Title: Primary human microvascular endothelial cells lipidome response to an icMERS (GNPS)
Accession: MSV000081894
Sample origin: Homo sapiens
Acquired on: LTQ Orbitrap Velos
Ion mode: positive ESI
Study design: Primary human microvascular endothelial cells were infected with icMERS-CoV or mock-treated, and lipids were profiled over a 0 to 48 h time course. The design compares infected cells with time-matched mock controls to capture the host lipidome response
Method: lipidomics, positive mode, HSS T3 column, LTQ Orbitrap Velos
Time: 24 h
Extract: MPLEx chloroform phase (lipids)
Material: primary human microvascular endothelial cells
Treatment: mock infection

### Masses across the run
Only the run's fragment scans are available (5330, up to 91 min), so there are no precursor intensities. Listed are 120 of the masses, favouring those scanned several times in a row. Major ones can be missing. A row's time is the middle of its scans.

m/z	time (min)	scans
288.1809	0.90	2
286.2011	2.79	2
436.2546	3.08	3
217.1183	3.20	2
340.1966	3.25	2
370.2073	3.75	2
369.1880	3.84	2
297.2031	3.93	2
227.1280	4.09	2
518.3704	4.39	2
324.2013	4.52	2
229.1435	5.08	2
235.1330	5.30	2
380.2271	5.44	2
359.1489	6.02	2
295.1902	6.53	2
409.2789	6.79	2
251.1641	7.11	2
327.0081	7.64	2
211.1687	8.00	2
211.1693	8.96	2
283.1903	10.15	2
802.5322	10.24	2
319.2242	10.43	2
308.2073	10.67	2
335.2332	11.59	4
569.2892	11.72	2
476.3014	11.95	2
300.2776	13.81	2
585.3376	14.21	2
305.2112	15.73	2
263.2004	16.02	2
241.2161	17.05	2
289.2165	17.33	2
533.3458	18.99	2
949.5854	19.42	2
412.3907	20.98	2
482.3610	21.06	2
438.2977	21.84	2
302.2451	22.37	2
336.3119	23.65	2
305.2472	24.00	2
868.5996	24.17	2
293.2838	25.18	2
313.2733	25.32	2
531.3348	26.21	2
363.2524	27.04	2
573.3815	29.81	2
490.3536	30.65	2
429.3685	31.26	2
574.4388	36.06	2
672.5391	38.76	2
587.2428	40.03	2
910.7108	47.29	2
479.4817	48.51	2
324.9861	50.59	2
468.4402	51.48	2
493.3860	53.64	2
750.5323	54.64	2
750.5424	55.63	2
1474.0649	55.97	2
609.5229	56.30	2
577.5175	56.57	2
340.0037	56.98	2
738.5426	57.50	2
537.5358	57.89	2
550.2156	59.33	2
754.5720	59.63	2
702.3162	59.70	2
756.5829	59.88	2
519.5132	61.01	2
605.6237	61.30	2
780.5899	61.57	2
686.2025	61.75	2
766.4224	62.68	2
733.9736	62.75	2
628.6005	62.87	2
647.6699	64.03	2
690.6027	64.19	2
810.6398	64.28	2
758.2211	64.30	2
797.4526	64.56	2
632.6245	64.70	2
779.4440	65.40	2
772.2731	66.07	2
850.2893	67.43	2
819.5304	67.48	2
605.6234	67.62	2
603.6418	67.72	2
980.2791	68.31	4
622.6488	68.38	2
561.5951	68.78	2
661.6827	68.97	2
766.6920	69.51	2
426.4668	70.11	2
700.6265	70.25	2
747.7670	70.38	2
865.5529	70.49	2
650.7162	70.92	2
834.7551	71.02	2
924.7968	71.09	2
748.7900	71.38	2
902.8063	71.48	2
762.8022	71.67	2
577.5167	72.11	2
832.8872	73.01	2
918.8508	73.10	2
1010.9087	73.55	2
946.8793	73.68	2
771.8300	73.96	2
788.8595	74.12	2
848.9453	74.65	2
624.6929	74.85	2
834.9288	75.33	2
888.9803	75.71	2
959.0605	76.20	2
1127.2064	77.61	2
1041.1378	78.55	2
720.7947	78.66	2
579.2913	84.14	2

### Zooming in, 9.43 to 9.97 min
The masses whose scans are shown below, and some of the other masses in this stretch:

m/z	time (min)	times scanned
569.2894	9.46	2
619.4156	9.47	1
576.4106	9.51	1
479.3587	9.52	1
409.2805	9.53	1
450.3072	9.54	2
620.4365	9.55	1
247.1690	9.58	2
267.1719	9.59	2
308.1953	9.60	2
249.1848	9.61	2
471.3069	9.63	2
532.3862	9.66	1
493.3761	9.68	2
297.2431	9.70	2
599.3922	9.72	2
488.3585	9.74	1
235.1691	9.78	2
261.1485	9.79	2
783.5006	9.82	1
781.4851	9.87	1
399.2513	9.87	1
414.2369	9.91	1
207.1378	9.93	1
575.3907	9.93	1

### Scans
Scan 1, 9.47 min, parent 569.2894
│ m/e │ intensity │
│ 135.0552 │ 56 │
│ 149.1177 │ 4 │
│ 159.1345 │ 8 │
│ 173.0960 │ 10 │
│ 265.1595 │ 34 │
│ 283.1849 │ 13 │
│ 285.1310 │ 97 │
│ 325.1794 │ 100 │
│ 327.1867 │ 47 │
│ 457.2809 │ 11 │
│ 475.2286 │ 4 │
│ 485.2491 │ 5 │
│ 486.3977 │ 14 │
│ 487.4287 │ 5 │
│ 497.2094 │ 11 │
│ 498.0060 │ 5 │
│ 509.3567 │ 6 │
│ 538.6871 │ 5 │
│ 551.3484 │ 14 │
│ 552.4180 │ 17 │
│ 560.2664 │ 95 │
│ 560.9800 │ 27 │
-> Ion formula probably C36H41O6+. A better scan would help confirm this. Much of the strong signal is not assigned to this ion.

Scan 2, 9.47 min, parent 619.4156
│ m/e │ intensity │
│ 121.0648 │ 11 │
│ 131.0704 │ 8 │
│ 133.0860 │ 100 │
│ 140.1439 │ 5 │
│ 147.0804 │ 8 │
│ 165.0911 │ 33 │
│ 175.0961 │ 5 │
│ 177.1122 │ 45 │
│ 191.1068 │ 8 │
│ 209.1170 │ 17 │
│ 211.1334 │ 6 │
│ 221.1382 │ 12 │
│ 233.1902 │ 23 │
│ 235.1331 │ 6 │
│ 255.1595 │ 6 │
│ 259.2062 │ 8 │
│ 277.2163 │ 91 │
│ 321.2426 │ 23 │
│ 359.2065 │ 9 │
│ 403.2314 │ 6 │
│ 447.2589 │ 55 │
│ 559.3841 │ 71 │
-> By mass alone: 140.1439 C9H18N+, 133.0860 C6H13O3+, 131.0704 C6H11O3+, 121.0648 C8H9O+. Commonly read as 133.0860 (polyethylene glycol unit), though other structures fit. Ranked ion formulas (unconfirmed): C31H59N2O10+ 0.53. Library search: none.

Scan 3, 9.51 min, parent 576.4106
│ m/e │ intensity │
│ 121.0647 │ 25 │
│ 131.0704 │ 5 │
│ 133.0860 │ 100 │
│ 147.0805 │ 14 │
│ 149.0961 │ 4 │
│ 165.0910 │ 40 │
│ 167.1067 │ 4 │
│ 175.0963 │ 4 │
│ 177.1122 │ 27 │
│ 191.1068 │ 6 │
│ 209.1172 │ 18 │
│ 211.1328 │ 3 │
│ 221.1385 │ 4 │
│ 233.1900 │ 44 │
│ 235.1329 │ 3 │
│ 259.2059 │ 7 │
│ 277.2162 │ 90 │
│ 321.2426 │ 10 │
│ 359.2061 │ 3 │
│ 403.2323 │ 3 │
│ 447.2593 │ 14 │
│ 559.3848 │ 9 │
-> Fragments: 277.2162 C18H29O2+, 133.0860 C6H13O3+. Tentatively Anapoe-X-114, CC(C)(C)CC(C)(C)c1ccc(OCCOCCOCCOCCOCCOCCOCCOCCO)cc1 (C30H54O9, [M+NH4]+). (p = 0.61). Likely class: Benzene and substituted derivatives.
Candidates for C30H54O9 [M+NH4]+, with the chance of each: 0.61 Anapoe-X-114, CC(C)(C)CC(C)(C)c1ccc(OCCOCCOCCOCCOCCOCCOCCOCCO)cc1; 0.39 something else

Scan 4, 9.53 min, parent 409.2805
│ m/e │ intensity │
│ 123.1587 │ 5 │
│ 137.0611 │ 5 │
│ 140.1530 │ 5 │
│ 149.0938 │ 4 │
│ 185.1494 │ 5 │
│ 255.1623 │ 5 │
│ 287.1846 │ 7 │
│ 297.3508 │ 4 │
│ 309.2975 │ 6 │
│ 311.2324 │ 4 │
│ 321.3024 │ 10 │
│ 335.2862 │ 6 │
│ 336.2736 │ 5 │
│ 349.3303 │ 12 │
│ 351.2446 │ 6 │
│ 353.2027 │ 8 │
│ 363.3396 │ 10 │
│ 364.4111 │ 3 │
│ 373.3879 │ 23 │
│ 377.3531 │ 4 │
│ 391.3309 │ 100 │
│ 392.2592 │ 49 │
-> Ion formula probably C21H37N4O4+. Another ion of the same compound would help confirm this. Much of the strong signal is not assigned to this ion.

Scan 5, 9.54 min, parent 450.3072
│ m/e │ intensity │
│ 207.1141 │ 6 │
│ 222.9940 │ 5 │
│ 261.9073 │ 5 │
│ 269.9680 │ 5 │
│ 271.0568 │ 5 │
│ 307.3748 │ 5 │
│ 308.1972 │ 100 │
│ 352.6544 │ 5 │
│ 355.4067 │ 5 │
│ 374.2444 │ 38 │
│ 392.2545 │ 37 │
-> No formula scored well. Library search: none.

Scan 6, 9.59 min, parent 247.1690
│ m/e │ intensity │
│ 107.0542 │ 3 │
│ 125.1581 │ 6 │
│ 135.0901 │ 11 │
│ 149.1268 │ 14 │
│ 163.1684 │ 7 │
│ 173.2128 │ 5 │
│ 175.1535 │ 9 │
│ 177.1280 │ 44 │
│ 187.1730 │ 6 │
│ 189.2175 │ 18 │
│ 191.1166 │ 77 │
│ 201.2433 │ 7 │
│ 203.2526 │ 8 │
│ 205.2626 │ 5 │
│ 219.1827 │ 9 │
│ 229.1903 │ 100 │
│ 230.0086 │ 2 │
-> Composition C16H23O2+; not identified further. A better scan would help confirm this. Much of the strong signal is not assigned to this ion.

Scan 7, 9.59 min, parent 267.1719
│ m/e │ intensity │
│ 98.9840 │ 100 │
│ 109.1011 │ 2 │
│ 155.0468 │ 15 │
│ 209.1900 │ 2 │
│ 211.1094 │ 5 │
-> Best structure, with high confidence: Tributyl phosphate, CCCCOP(=O)(OCCCC)OCCCC (C12H27O4P, [M+H]+). (p = 0.90). Likely class: Organic phosphoric acids and derivatives.
Candidates for C12H27O4P [M+H]+, with the chance of each: 0.90 Tributyl phosphate, CCCCOP(=O)(OCCCC)OCCCC; 0.10 something else

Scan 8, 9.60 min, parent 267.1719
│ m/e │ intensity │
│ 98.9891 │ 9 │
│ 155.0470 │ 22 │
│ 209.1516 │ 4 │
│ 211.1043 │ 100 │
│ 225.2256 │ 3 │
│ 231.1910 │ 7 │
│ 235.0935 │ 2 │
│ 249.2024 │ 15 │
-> Composition C12H28O4P+; not identified further. A better scan would help confirm this. Much of the strong signal is not assigned to this ion.

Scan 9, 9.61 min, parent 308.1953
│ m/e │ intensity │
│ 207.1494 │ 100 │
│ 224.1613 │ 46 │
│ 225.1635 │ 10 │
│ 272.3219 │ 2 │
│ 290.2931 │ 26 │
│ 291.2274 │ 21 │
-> C16H26N3O3+; most likely C16H25N3O3 as [M+H]+. No structure assigned. A better scan would help confirm this. (p = 0.90)

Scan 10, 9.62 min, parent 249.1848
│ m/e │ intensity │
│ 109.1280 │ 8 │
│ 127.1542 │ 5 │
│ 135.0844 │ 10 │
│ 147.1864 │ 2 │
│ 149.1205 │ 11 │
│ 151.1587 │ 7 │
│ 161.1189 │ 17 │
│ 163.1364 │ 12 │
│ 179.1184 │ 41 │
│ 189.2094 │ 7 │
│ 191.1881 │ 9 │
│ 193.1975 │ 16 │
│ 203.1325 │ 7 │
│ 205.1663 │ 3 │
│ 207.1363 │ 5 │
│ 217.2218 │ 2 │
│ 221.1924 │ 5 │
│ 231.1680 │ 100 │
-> Composition C16H25O2+; not identified further. A better scan would help confirm this. Much of the strong signal is not assigned to this ion.

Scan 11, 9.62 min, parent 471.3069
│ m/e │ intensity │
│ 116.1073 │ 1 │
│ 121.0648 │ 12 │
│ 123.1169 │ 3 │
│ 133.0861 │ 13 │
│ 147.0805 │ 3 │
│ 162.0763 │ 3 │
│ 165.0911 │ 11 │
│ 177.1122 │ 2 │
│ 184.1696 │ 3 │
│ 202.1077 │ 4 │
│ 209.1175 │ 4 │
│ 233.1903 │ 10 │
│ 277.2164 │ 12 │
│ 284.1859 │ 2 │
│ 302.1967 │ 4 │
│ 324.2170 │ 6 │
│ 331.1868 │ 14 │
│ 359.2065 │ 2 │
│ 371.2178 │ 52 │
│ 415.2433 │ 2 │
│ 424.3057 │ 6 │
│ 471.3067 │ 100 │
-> By mass alone: 165.0911 C10H13O2+, 133.0861 C6H13O3+, 123.1169 C9H15+, 121.0648 C8H9O+. Commonly read as 133.0861 (polyethylene glycol unit), though other structures fit. Ranked ion formulas (unconfirmed): C24H43N2O7+ 0.25. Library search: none.

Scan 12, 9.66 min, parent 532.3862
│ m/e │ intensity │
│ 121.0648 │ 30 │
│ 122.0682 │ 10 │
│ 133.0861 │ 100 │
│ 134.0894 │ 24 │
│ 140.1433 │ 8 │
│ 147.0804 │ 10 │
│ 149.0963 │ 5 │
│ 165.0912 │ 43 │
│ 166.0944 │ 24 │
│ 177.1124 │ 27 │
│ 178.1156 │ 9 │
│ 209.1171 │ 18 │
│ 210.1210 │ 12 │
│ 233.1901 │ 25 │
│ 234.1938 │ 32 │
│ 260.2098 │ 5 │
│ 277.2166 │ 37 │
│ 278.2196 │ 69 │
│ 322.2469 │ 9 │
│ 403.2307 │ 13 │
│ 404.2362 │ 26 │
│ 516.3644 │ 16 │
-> Assigned ions: 277.2166 C18H29O2+, 233.1901 C16H25O+, 165.0912 C10H13O2+, 121.0648 C8H9O+. Tentatively CC(C)(C)CC(C)(C)c1ccc(OCCOCCOCCOCCOCCOCCOCCO)cc1 or a related isomer (C28H50O8, [M+NH4]+). (p = 0.52). Likely class: Benzene and substituted derivatives.
Candidates for C28H50O8 [M+NH4]+, with the chance of each: 0.42 CC(C)(C)CC(C)(C)c1ccc(OCCOCCOCCOCCOCCOCCOCCO)cc1; 0.03 CCCCCC(C)(C)c1ccc(OCCOCCOCCOCCOCCOCCOCCO)cc1; 0.55 something else

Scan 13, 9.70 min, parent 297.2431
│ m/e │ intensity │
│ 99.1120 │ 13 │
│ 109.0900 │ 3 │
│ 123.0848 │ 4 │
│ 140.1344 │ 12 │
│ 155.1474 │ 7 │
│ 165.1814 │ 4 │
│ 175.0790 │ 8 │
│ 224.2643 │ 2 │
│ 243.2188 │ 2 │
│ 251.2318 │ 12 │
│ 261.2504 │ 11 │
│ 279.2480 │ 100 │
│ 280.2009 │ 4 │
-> Composition C18H33O3+; not identified further. A better scan would help confirm this. Much of the strong signal is not assigned to this ion.

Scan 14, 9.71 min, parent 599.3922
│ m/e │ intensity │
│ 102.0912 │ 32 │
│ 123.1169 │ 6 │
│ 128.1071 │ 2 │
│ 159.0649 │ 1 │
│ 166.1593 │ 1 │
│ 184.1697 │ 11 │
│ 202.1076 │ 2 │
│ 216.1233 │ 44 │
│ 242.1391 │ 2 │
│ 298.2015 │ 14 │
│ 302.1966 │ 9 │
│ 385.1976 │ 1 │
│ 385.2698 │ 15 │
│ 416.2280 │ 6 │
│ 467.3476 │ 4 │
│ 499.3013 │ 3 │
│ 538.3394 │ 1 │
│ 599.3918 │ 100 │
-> By mass alone: 123.1169 C9H15+, 102.0912 C5H12NO+. No formula scored well. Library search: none.

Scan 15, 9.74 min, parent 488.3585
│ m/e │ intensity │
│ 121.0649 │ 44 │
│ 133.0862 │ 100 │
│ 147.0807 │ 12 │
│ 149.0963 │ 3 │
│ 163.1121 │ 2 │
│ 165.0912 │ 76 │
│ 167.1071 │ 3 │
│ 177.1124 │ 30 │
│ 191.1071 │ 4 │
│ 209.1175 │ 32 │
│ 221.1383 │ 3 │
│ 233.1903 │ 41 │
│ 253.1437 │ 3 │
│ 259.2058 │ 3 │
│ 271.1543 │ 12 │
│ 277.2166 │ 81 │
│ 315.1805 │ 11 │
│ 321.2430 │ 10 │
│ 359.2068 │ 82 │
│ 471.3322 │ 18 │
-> Precursor loses NH3 to 471.3322. Likely CC(C)(C)CC(C)(C)c1ccc(OCCOCCOCCOCCOCCOCCO)cc1 (C26H46O7, [M+NH4]+). (p = 0.73). Likely class: Benzene and substituted derivatives.
Candidates for C26H46O7 [M+NH4]+, with the chance of each: 0.73 CC(C)(C)CC(C)(C)c1ccc(OCCOCCOCCOCCOCCOCCO)cc1; 0.27 something else

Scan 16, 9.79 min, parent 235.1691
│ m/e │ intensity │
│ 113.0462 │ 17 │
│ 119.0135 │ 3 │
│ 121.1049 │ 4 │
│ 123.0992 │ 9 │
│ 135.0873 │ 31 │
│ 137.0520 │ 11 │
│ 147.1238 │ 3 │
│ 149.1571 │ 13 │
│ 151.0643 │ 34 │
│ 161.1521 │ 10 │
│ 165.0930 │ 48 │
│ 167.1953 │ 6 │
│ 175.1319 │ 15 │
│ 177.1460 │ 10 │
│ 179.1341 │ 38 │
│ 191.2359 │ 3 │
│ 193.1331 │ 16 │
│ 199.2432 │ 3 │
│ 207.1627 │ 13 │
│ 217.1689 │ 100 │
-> Composition C15H23O2+; not identified further. A better scan would help confirm this. Much of the strong signal is not assigned to this ion.

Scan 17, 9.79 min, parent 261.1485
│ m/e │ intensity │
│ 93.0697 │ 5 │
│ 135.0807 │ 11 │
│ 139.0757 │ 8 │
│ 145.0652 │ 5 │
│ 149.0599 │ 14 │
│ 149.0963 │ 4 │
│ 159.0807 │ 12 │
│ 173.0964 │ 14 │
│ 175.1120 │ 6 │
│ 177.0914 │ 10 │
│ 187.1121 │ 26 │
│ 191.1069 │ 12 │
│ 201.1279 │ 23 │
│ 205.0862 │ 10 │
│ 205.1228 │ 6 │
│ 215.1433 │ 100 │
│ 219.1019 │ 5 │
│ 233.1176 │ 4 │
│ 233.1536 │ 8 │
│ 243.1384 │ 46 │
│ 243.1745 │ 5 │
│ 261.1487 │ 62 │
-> Level 3: related to the [M+H-H2O]+ ion of parthenolide, C=C1C(=O)OC2C1CCC(C)=CCCC1(C)OC21, with +CH2O (+30.0106 Da). Ion formula C16H21O3+. Treat the relationship as a lead only.

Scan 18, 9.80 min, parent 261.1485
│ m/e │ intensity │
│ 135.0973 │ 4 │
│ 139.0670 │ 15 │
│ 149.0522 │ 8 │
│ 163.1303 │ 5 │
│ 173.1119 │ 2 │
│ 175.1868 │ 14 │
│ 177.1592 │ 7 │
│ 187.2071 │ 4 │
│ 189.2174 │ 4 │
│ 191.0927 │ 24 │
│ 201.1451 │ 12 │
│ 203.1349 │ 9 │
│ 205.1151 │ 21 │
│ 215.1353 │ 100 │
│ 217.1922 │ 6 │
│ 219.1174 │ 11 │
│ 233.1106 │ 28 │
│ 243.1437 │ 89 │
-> Composition C16H21O3+; not identified further. A better scan would help confirm this. Much of the strong signal is not assigned to this ion.

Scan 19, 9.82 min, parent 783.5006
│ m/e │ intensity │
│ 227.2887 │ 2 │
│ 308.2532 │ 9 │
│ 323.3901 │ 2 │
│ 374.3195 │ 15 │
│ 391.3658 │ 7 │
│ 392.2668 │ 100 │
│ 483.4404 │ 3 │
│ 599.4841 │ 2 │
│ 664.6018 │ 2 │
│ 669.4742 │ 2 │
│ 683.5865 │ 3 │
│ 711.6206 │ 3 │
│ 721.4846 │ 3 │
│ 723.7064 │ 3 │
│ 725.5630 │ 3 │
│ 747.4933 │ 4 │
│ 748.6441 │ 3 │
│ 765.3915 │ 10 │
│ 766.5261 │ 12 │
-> Ion formula probably C44H72NaO10+.

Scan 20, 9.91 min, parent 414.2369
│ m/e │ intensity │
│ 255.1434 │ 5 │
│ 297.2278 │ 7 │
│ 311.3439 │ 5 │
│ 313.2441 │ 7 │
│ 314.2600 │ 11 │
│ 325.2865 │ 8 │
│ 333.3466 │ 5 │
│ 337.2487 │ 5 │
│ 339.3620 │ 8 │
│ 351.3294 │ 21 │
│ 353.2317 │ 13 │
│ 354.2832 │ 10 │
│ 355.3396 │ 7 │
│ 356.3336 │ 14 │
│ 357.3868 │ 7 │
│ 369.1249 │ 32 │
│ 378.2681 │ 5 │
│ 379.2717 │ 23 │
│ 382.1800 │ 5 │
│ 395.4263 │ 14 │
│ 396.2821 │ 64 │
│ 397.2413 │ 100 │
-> Ion formula probably C21H33N3NaO4+. Another ion of the same compound would help confirm this. Much of the strong signal is not assigned to this ion.

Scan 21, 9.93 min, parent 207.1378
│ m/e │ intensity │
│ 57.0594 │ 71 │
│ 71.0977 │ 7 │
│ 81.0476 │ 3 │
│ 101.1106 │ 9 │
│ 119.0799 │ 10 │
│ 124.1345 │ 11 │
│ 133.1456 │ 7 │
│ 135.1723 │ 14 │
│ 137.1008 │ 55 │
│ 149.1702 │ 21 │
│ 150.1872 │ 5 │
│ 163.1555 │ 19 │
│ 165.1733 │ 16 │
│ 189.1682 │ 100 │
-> Composition C13H19O2+; not identified further. A better scan would help confirm this. Much of the strong signal is not assigned to this ion.

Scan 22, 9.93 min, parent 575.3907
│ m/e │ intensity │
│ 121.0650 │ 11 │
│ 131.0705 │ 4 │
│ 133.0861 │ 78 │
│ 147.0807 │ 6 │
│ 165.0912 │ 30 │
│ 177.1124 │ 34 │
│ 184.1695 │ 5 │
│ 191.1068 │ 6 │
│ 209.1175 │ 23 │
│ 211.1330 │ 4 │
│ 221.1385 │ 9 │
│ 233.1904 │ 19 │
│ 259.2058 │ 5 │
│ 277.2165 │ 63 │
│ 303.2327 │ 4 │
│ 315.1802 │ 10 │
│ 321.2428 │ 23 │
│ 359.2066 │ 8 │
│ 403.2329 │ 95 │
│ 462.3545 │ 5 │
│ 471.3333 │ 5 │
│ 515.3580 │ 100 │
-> By mass alone: 165.0912 C10H13O2+, 133.0861 C6H13O3+, 121.0650 C8H9O+. Commonly read as 133.0861 (polyethylene glycol unit), though other structures fit. Ranked ion formulas (unconfirmed): C29H55N2O9+ 0.23. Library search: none.

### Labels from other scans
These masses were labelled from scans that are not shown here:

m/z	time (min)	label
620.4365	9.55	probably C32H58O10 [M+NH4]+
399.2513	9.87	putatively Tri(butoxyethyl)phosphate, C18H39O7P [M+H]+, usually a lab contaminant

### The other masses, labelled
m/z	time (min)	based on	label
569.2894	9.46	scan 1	tentatively C36H41O6+ (the spectrum may be mixed)
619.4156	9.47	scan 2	not assigned
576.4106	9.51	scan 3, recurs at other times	tentatively Anapoe-X-114, C30H54O9 [M+NH4]+, usually a lab contaminant (perhaps background, or a peak's tail)
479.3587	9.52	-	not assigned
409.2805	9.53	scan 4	tentatively C21H37N4O4+ (the spectrum may be mixed)
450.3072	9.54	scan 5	not assigned
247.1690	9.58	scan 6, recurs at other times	probably C16H23O2+ (the spectrum may be mixed) (perhaps background, or a peak's tail)
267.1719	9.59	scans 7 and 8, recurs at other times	Tributyl phosphate, C12H27O4P [M+H]+, usually a lab contaminant (perhaps background, or a peak's tail)
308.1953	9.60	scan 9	probably C16H25N3O3 [M+H]+
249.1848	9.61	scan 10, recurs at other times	probably C16H25O2+ (the spectrum may be mixed) (perhaps background, or a peak's tail)
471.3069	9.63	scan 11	not assigned
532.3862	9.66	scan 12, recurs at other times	tentatively CC(C)(C)CC(C)(C)c1ccc(OCCOCCOCCOCCOCCOCCOCCO)cc1 or an isomer, C28H50O8 [M+NH4]+, usually a lab contaminant (perhaps background, or a peak's tail)
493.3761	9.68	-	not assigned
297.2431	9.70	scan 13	probably C18H33O3+ (the spectrum may be mixed)
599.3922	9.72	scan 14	not assigned
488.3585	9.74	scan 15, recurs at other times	likely CC(C)(C)CC(C)(C)c1ccc(OCCOCCOCCOCCOCCOCCO)cc1, C26H46O7 [M+NH4]+, usually a lab contaminant (perhaps background, or a peak's tail)
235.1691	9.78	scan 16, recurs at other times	probably C15H23O2+ (the spectrum may be mixed) (perhaps background, or a peak's tail)
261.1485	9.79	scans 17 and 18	C16H21O3+
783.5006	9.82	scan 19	tentatively C44H72NaO10+
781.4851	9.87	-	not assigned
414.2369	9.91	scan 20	tentatively C21H33N3NaO4+ (the spectrum may be mixed)
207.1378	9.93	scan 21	probably C13H19O2+ (the spectrum may be mixed)
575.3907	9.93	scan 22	not assigned